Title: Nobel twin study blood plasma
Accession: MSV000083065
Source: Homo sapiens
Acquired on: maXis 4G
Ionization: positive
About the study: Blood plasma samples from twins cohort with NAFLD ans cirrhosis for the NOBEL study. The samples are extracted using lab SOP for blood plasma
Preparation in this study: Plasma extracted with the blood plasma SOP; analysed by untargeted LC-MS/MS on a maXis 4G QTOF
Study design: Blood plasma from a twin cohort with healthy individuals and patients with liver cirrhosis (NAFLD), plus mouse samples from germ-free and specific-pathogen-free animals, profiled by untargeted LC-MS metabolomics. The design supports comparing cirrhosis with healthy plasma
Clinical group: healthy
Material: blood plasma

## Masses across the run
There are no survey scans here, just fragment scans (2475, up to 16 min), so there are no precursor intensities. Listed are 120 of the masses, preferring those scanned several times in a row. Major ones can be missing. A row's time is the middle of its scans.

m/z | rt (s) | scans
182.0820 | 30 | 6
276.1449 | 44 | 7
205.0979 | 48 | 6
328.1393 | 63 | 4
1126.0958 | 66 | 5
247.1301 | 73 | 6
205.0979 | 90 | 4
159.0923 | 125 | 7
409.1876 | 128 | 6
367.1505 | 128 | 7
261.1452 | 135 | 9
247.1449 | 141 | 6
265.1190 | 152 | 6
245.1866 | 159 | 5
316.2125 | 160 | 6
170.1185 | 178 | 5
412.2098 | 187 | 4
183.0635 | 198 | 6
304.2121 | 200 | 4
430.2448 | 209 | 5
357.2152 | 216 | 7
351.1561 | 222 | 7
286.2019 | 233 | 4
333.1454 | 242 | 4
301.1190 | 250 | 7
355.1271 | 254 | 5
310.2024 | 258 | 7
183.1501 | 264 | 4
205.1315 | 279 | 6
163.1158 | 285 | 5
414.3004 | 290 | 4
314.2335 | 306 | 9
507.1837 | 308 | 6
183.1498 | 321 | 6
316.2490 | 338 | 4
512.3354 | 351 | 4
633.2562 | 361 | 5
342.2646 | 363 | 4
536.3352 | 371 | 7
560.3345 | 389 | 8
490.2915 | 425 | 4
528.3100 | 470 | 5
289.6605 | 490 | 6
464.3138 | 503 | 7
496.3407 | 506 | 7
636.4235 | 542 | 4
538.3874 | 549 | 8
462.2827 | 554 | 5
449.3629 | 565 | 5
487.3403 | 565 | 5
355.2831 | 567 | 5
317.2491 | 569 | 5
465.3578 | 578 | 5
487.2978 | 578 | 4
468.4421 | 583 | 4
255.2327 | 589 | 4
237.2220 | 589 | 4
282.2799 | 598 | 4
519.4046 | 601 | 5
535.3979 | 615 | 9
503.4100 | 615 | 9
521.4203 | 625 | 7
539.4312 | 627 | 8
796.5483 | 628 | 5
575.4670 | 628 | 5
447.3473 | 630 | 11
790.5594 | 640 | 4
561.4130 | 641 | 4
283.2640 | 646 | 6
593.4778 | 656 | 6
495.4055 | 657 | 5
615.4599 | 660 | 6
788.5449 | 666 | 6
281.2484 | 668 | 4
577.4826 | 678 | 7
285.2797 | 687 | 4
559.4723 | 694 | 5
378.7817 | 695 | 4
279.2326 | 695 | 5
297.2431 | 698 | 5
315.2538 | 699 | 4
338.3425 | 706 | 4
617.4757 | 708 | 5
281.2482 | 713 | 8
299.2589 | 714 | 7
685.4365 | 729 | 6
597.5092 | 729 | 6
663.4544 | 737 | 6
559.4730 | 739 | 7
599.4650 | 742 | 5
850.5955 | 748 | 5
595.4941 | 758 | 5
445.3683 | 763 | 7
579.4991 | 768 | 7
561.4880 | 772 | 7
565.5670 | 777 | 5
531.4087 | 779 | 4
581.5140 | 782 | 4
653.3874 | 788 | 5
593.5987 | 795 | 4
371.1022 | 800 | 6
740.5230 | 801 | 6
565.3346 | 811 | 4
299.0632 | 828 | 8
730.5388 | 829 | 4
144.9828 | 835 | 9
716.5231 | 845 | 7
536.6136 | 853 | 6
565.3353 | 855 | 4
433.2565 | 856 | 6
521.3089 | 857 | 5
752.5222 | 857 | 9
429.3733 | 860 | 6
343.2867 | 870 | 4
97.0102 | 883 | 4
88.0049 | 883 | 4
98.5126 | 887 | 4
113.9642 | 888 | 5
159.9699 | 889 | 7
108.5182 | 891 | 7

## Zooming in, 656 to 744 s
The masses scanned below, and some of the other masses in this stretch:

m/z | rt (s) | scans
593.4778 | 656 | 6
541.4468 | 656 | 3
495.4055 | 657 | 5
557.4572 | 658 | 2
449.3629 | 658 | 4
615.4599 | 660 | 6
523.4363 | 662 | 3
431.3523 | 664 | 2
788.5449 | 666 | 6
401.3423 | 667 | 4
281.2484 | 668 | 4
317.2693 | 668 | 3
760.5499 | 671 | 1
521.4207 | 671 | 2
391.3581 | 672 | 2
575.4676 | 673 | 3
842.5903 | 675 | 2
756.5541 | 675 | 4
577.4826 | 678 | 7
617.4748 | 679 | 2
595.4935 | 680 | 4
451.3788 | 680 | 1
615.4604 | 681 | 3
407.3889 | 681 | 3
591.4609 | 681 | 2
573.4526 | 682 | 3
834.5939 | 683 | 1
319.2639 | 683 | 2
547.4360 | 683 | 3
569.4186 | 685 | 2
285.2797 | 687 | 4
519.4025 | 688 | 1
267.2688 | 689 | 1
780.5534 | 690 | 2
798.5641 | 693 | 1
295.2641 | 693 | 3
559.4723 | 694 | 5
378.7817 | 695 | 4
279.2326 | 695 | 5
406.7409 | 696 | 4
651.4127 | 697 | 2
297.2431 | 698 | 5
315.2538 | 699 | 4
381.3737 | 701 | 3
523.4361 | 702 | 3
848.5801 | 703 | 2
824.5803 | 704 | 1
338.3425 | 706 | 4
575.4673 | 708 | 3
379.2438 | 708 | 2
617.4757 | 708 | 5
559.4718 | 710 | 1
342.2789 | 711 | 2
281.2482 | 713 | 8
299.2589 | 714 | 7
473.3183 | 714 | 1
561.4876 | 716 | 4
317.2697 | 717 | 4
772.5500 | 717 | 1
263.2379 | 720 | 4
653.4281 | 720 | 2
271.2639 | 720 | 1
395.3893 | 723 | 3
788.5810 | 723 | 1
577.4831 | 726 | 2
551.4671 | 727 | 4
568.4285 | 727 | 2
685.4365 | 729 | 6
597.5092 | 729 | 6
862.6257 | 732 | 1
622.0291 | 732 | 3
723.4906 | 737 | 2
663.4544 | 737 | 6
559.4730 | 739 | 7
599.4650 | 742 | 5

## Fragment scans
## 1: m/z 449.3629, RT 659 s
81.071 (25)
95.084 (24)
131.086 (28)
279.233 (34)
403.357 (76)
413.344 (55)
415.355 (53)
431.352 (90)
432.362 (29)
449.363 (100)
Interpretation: The ion is C28H49O4+. Confidence 0.98.
Annotated peaks: 81.071 C6H9+ | 131.086 C10H11+ | 279.233 C18H31O2+ | 403.357 C27H47O2+ | 413.344 C28H45O2+ | 431.352 C28H47O3+ | 432.362 C28H48O3+• | 449.363 precursor

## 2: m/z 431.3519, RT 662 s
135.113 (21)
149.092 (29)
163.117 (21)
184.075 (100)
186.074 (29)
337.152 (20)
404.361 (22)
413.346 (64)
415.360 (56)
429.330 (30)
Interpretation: Fragments with one fitting formula: 135.113 C5H15N2O2+.

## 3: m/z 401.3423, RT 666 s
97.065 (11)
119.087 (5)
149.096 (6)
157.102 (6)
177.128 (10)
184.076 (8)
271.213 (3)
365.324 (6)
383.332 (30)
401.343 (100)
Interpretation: The ion is C27H45O2+. Confidence 1.00.
Annotated peaks: 97.065 C6H9O+ | 119.087 C9H11+ | 149.096 C10H13O+ | 157.102 C12H13+ | 177.128 C12H17O+ | 383.332 C27H43O+ | 401.343 precursor

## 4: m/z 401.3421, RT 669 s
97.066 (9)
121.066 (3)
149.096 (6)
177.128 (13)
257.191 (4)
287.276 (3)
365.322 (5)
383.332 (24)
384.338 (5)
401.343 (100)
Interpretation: The ion is C27H45O2+. Confidence 1.00. Likely class: Steroids and steroid derivatives.
Annotated peaks: 97.066 C6H9O+ | 121.066 C8H9O+ | 177.128 C12H17O+ | 257.191 C18H25O+ | 287.276 C21H35+ | 365.322 C27H41+ | 383.332 C27H43O+ | 401.343 precursor

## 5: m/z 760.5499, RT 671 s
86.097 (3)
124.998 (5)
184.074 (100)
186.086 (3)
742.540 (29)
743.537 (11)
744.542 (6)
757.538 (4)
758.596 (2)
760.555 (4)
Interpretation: Best ion formula, uncertain: C41H79NO9P+.
Annotated peaks: 184.074 C5H15NO4P+ | 742.540 C41H77NO8P+ | 760.555 precursor

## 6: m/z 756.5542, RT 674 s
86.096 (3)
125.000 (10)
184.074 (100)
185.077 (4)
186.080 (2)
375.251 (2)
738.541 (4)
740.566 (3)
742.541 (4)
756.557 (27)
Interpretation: PC 34:3, C42H78NO8P, [M+H]+; phosphatidylcholine by its class-specific fragments.
Annotated peaks: 125.000 C2H6O4P+ | 184.074 C5H15NO4P+ | 756.557 precursor

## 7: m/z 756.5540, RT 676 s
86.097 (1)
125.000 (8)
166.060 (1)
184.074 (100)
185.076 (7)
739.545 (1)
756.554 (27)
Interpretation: phosphatidylcholine; PC 34:3; C42H78NO8P; [M+H]+. Sum composition; the individual chains are not resolved.
Annotated peaks: 125.000 C2H6O4P+ | 184.074 C5H15NO4P+ | 756.554 precursor

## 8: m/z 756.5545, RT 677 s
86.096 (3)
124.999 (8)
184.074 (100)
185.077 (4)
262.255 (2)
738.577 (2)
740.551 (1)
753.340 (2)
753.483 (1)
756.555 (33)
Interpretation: phosphatidylcholine; PC 34:3; C42H78NO8P; [M+H]+.
Annotated peaks: 124.999 C2H6O4P+ | 184.074 C5H15NO4P+ | 756.555 precursor

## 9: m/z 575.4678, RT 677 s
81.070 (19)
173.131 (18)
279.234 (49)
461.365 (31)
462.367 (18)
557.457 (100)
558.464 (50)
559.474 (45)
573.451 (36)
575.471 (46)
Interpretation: Best ion formula, uncertain: C36H63O5+. Confidence 0.80.
Annotated peaks: 81.070 C6H9+ | 279.234 C18H31O2+ | 461.365 C29H49O4+ | 557.457 C36H61O4+ | 558.464 C36H62O4+• | 575.471 precursor

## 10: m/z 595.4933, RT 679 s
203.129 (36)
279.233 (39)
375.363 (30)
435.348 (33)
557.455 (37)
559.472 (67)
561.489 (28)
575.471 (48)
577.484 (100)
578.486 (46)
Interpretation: The ion is C36H67O6+. Confidence 0.91.
Annotated peaks: 203.129 C10H19O4+ | 279.233 C18H31O2+ | 375.363 C26H47O+ | 435.348 C27H47O4+ | 559.472 C36H63O4+ | 577.484 C36H65O5+

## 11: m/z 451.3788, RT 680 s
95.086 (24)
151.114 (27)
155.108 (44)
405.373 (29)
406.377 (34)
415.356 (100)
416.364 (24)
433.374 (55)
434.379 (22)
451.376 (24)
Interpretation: Best ion formula, uncertain: C28H51O4+.

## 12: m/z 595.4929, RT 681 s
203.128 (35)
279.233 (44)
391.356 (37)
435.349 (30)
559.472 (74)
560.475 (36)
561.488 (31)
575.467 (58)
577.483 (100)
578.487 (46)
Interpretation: Best ion formula, uncertain: C36H67O6+. Confidence 0.78.
Annotated peaks: 203.128 C10H19O4+ | 279.233 C18H31O2+ | 435.349 C27H47O4+ | 559.472 C36H63O4+ | 577.483 C36H65O5+

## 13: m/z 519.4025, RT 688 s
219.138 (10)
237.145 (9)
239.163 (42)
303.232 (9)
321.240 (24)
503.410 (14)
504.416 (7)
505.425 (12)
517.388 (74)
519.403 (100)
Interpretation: No confident match or formula.

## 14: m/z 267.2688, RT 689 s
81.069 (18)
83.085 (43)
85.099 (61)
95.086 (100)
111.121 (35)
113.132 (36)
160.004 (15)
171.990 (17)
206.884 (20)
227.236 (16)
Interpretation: C18H35O+; most likely C18H34O as [M+H]+. No structure assigned.

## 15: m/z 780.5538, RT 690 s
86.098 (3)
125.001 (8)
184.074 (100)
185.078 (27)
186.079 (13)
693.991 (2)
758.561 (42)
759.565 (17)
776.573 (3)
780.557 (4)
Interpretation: Level 3: PC 36:5 | C44H78NO8P | [M+H]+.
Annotated peaks: 125.001 C2H6O4P+ | 184.074 C5H15NO4P+ | 780.557 precursor

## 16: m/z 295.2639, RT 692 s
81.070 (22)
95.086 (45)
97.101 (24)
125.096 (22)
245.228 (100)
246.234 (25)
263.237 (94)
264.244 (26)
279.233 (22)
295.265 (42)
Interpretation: The ion is C19H35O2+. Confidence 1.00. Likely class: Fatty Acyls.
Annotated peaks: 81.070 C6H9+ | 95.086 C7H11+ | 97.101 C7H13+ | 125.096 C8H13O+ | 245.228 C18H29+ | 263.237 C18H31O+ | 279.233 C18H31O2+ | 295.265 precursor

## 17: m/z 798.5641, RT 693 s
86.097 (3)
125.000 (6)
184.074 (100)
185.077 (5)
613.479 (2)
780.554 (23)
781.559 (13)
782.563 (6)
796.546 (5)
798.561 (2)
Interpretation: Lipid PC 36:4;O (C44H80NO9P, [M+H]+); chains and positions are not fixed. Confidence 0.94.
Annotated peaks: 125.000 C2H6O4P+ | 184.074 C5H15NO4P+ | 780.554 C44H79NO8P+ | 798.561 precursor

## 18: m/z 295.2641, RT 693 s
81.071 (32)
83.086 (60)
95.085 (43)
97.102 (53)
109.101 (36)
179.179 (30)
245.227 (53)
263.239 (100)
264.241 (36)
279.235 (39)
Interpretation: The ion is C19H35O2+. Confidence 1.00. Likely class: Fatty Acyls.
Annotated peaks: 81.071 C6H9+ | 83.086 C6H11+ | 97.102 C7H13+ | 109.101 C8H13+ | 245.227 C18H29+ | 263.239 C18H31O+

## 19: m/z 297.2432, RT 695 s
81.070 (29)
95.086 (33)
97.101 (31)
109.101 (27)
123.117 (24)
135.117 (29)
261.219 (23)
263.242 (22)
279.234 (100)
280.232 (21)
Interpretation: The ion is C18H33O3+. Confidence 1.00.
Annotated peaks: 81.070 C6H9+ | 95.086 C7H11+ | 97.101 C7H13+ | 109.101 C8H13+ | 123.117 C9H15+ | 135.117 C10H15+ | 279.234 C18H31O2+

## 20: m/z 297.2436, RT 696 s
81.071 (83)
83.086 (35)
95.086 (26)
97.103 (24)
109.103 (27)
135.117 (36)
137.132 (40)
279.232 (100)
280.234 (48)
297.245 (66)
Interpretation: The ion is C18H33O3+. Confidence 1.00.
Annotated peaks: 81.071 C6H9+ | 83.086 C6H11+ | 95.086 C7H11+ | 135.117 C10H15+ | 137.132 C10H17+ | 279.232 C18H31O2+ | 297.245 precursor

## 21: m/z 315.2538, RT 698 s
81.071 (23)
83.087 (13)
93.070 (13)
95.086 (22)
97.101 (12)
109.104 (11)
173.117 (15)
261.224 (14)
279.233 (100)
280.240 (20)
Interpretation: The ion is C18H35O4+. Confidence 1.00.
Annotated peaks: 81.071 C6H9+ | 93.070 C7H9+ | 95.086 C7H11+ | 261.224 C18H29O+ | 279.233 C18H31O2+

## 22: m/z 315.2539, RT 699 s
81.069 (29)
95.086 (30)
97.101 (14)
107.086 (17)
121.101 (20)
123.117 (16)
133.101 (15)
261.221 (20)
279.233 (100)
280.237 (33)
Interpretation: The ion is C18H35O4+. Confidence 1.00.
Annotated peaks: 81.069 C6H9+ | 95.086 C7H11+ | 97.101 C7H13+ | 107.086 C8H11+ | 121.101 C9H13+ | 123.117 C9H15+ | 279.233 C18H31O2+

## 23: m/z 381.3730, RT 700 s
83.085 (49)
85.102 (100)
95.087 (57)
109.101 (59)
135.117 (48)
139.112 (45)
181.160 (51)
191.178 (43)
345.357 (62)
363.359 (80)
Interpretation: Fragments with one fitting formula: 135.117 C10H15+, 109.101 C8H13+, 95.087 C7H11+, 85.102 C6H13+.

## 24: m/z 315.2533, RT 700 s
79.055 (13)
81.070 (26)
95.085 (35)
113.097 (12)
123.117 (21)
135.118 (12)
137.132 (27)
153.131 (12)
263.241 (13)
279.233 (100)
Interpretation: The ion is C18H35O4+. Confidence 1.00.
Annotated peaks: 79.055 C6H7+ | 81.070 C6H9+ | 95.085 C7H11+ | 113.097 C7H13O+ | 123.117 C9H15+ | 135.118 C10H15+ | 279.233 C18H31O2+

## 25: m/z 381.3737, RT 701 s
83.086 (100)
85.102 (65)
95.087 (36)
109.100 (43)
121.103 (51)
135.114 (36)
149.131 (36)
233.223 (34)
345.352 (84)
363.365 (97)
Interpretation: The ion is C25H49O2+. Confidence 0.95.
Possible structures for C25H48O2 [M+H]+ (probability): 4-(2-octadecylcyclopropyl)butanoic acid, CCCCCCCCCCCCCCCCCCC1CC1CCCC(=O)O 0.04 | something else 0.96
Annotated peaks: 83.086 C6H11+ | 85.102 C6H13+ | 95.087 C7H11+ | 345.352 C25H45+ | 363.365 C25H47O+

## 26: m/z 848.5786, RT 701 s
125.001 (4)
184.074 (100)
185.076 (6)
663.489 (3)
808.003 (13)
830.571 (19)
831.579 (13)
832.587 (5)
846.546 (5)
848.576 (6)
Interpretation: Likely the lipid PC 40:7;O (C48H82NO9P, [M+H]+). Confidence 0.89.
Annotated peaks: 184.074 C5H15NO4P+ | 830.571 C48H81NO8P+ | 831.579 C48H82NO8P+• | 848.576 precursor

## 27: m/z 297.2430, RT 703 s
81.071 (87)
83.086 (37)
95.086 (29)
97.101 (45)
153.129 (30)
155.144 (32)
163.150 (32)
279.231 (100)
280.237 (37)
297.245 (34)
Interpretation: The ion is C18H33O3+.

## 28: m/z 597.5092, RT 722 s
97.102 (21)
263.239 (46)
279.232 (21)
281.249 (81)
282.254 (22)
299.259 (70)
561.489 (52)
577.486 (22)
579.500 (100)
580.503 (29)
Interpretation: Best ion formula, uncertain: C36H69O6+. Confidence 0.80.
Annotated peaks: 97.102 C7H13+ | 263.239 C18H31O+ | 279.232 C18H31O2+ | 281.249 C18H33O2+ | 299.259 C18H35O3+ | 561.489 C36H65O4+ | 579.500 C36H67O5+

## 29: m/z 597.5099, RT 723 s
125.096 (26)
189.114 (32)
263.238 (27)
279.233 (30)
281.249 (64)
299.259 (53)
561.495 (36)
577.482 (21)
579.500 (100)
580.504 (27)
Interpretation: Best ion formula, uncertain: C36H69O6+. Confidence 0.80.
Annotated peaks: 125.096 C8H13O+ | 263.238 C18H31O+ | 279.233 C18H31O2+ | 281.249 C18H33O2+ | 299.259 C18H35O3+ | 579.500 C36H67O5+

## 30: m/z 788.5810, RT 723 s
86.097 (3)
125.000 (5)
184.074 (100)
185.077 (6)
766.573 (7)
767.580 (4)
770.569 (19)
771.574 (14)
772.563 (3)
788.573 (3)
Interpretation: C43H83NO9P+; most likely C43H82NO9P as [M+H]+. No structure assigned. Confidence 0.78. Likely class: Glycerophospholipids.
Annotated peaks: 125.000 C2H6O4P+ | 184.074 C5H15NO4P+ | 770.569 C43H81NO8P+

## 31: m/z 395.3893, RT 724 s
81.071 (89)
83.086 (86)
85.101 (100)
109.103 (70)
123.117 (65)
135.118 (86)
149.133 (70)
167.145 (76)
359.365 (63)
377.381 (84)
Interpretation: Best ion formula, uncertain: C26H51O2+. Confidence 0.76.
Annotated peaks: 81.071 C6H9+ | 83.086 C6H11+ | 85.101 C6H13+ | 109.103 C8H13+ | 123.117 C9H15+ | 135.118 C10H15+ | 149.133 C11H17+ | 167.145 C11H19O+ | 377.381 C26H49O+

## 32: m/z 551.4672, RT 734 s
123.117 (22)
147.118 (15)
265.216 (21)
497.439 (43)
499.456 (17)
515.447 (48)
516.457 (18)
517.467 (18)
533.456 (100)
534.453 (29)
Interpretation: Best ion formula, uncertain: C34H63O5+. Confidence 0.79.
Annotated peaks: 123.117 C9H15+ | 147.118 C11H15+ | 265.216 C17H29O2+ | 497.439 C34H57O2+ | 515.447 C34H59O3+ | 516.457 C34H60O3+• | 533.456 C34H61O4+

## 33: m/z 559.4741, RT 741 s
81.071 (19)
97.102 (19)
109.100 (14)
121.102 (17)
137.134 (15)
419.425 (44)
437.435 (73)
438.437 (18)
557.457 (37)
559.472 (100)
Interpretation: Best ion formula, uncertain: C36H63O4+. Confidence 0.80.
Annotated peaks: 97.102 C7H13+ | 121.102 C9H13+ | 137.134 C10H17+ | 419.425 C29H55O+ | 437.435 C29H57O2+ | 559.472 precursor

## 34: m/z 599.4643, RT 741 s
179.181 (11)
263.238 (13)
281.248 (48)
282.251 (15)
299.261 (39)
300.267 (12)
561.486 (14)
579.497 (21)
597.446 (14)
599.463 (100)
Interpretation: Unassigned.

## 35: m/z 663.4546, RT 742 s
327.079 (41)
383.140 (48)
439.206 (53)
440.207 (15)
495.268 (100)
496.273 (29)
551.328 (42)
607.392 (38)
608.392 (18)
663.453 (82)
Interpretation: Putatively Tris(2,4-di-tert-butylphenyl)phosphate (C42H63O4P, [M+H]+): CC(C)(C)c1ccc(OP(=O)(Oc2ccc(C(C)(C)C)cc2C(C)(C)C)Oc2ccc(C(C)(C)C)cc2C(C)(C)C)c(C(C)(C)C)c1.
Annotated peaks: 327.079 C18H16O4P+ | 383.140 C22H24O4P+ | 439.206 C26H32O4P+ | 495.268 C30H40O4P+ | 551.328 C34H48O4P+ | 607.392 C38H56O4P+ | 663.453 precursor

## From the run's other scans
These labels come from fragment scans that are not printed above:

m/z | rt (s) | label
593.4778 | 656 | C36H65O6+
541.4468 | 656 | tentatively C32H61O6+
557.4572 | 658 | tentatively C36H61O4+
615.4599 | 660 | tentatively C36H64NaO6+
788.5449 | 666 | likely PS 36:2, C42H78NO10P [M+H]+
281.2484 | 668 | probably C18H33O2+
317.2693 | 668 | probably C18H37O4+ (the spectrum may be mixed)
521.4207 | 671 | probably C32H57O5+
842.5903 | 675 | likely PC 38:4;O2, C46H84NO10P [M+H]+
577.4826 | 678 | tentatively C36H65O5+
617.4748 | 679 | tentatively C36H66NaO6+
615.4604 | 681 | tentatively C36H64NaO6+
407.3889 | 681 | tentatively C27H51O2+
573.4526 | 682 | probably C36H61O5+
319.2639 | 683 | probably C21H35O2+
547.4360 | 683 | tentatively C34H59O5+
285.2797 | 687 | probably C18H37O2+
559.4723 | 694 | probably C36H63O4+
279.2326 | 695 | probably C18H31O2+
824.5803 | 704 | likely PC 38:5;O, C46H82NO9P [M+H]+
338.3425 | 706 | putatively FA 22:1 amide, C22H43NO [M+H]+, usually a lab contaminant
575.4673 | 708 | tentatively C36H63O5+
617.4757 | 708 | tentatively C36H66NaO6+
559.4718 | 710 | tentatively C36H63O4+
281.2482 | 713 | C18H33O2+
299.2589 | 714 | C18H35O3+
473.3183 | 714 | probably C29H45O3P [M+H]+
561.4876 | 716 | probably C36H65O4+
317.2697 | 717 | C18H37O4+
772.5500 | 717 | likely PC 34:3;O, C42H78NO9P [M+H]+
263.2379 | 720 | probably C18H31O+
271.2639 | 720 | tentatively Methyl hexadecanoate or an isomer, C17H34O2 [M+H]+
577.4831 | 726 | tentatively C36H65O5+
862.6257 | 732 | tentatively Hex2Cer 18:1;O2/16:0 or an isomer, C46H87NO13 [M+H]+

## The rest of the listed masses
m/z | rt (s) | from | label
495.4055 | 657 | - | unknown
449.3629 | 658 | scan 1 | C28H49O4+
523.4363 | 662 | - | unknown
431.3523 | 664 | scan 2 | unknown
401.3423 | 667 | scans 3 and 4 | C27H45O2+
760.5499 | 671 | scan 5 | tentatively C41H79NO9P+
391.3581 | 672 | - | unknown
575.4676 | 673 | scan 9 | tentatively C36H63O5+
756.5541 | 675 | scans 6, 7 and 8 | PC 34:3, C42H78NO8P [M+H]+
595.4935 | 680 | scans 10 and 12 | C36H67O6+
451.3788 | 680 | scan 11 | tentatively C28H51O4+
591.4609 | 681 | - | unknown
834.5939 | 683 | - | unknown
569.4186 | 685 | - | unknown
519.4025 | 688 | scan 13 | unknown
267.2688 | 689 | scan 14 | probably C18H34O [M+H]+
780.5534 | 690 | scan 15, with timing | PC 36:5, C44H78NO8P [M+H]+, though it may just be [M+H-H2O]+ of the molecule that gives 798.5641 (PC 36:4;O)
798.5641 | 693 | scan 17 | PC 36:4;O, C44H80NO9P [M+H]+
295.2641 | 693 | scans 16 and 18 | C19H35O2+
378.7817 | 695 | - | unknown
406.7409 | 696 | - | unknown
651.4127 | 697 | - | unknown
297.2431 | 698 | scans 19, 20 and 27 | C18H33O3+
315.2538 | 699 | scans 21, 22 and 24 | C18H35O4+
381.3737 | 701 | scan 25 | C25H49O2+
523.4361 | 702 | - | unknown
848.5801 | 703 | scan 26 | likely PC 40:7;O, C48H82NO9P [M+H]+
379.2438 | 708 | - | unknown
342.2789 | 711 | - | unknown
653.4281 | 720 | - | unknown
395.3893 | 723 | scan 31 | tentatively C26H51O2+
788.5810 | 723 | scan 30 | probably C43H82NO9P [M+H]+
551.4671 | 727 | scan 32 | tentatively C34H63O5+
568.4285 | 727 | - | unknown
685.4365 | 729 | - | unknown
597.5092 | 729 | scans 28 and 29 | tentatively C36H69O6+
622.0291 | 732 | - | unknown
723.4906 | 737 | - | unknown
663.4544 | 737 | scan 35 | putatively Tris(2,4-di-tert-butylphenyl)phosphate, C42H63O4P [M+H]+, usually a lab contaminant
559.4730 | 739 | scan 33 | tentatively C36H63O4+
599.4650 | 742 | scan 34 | unknown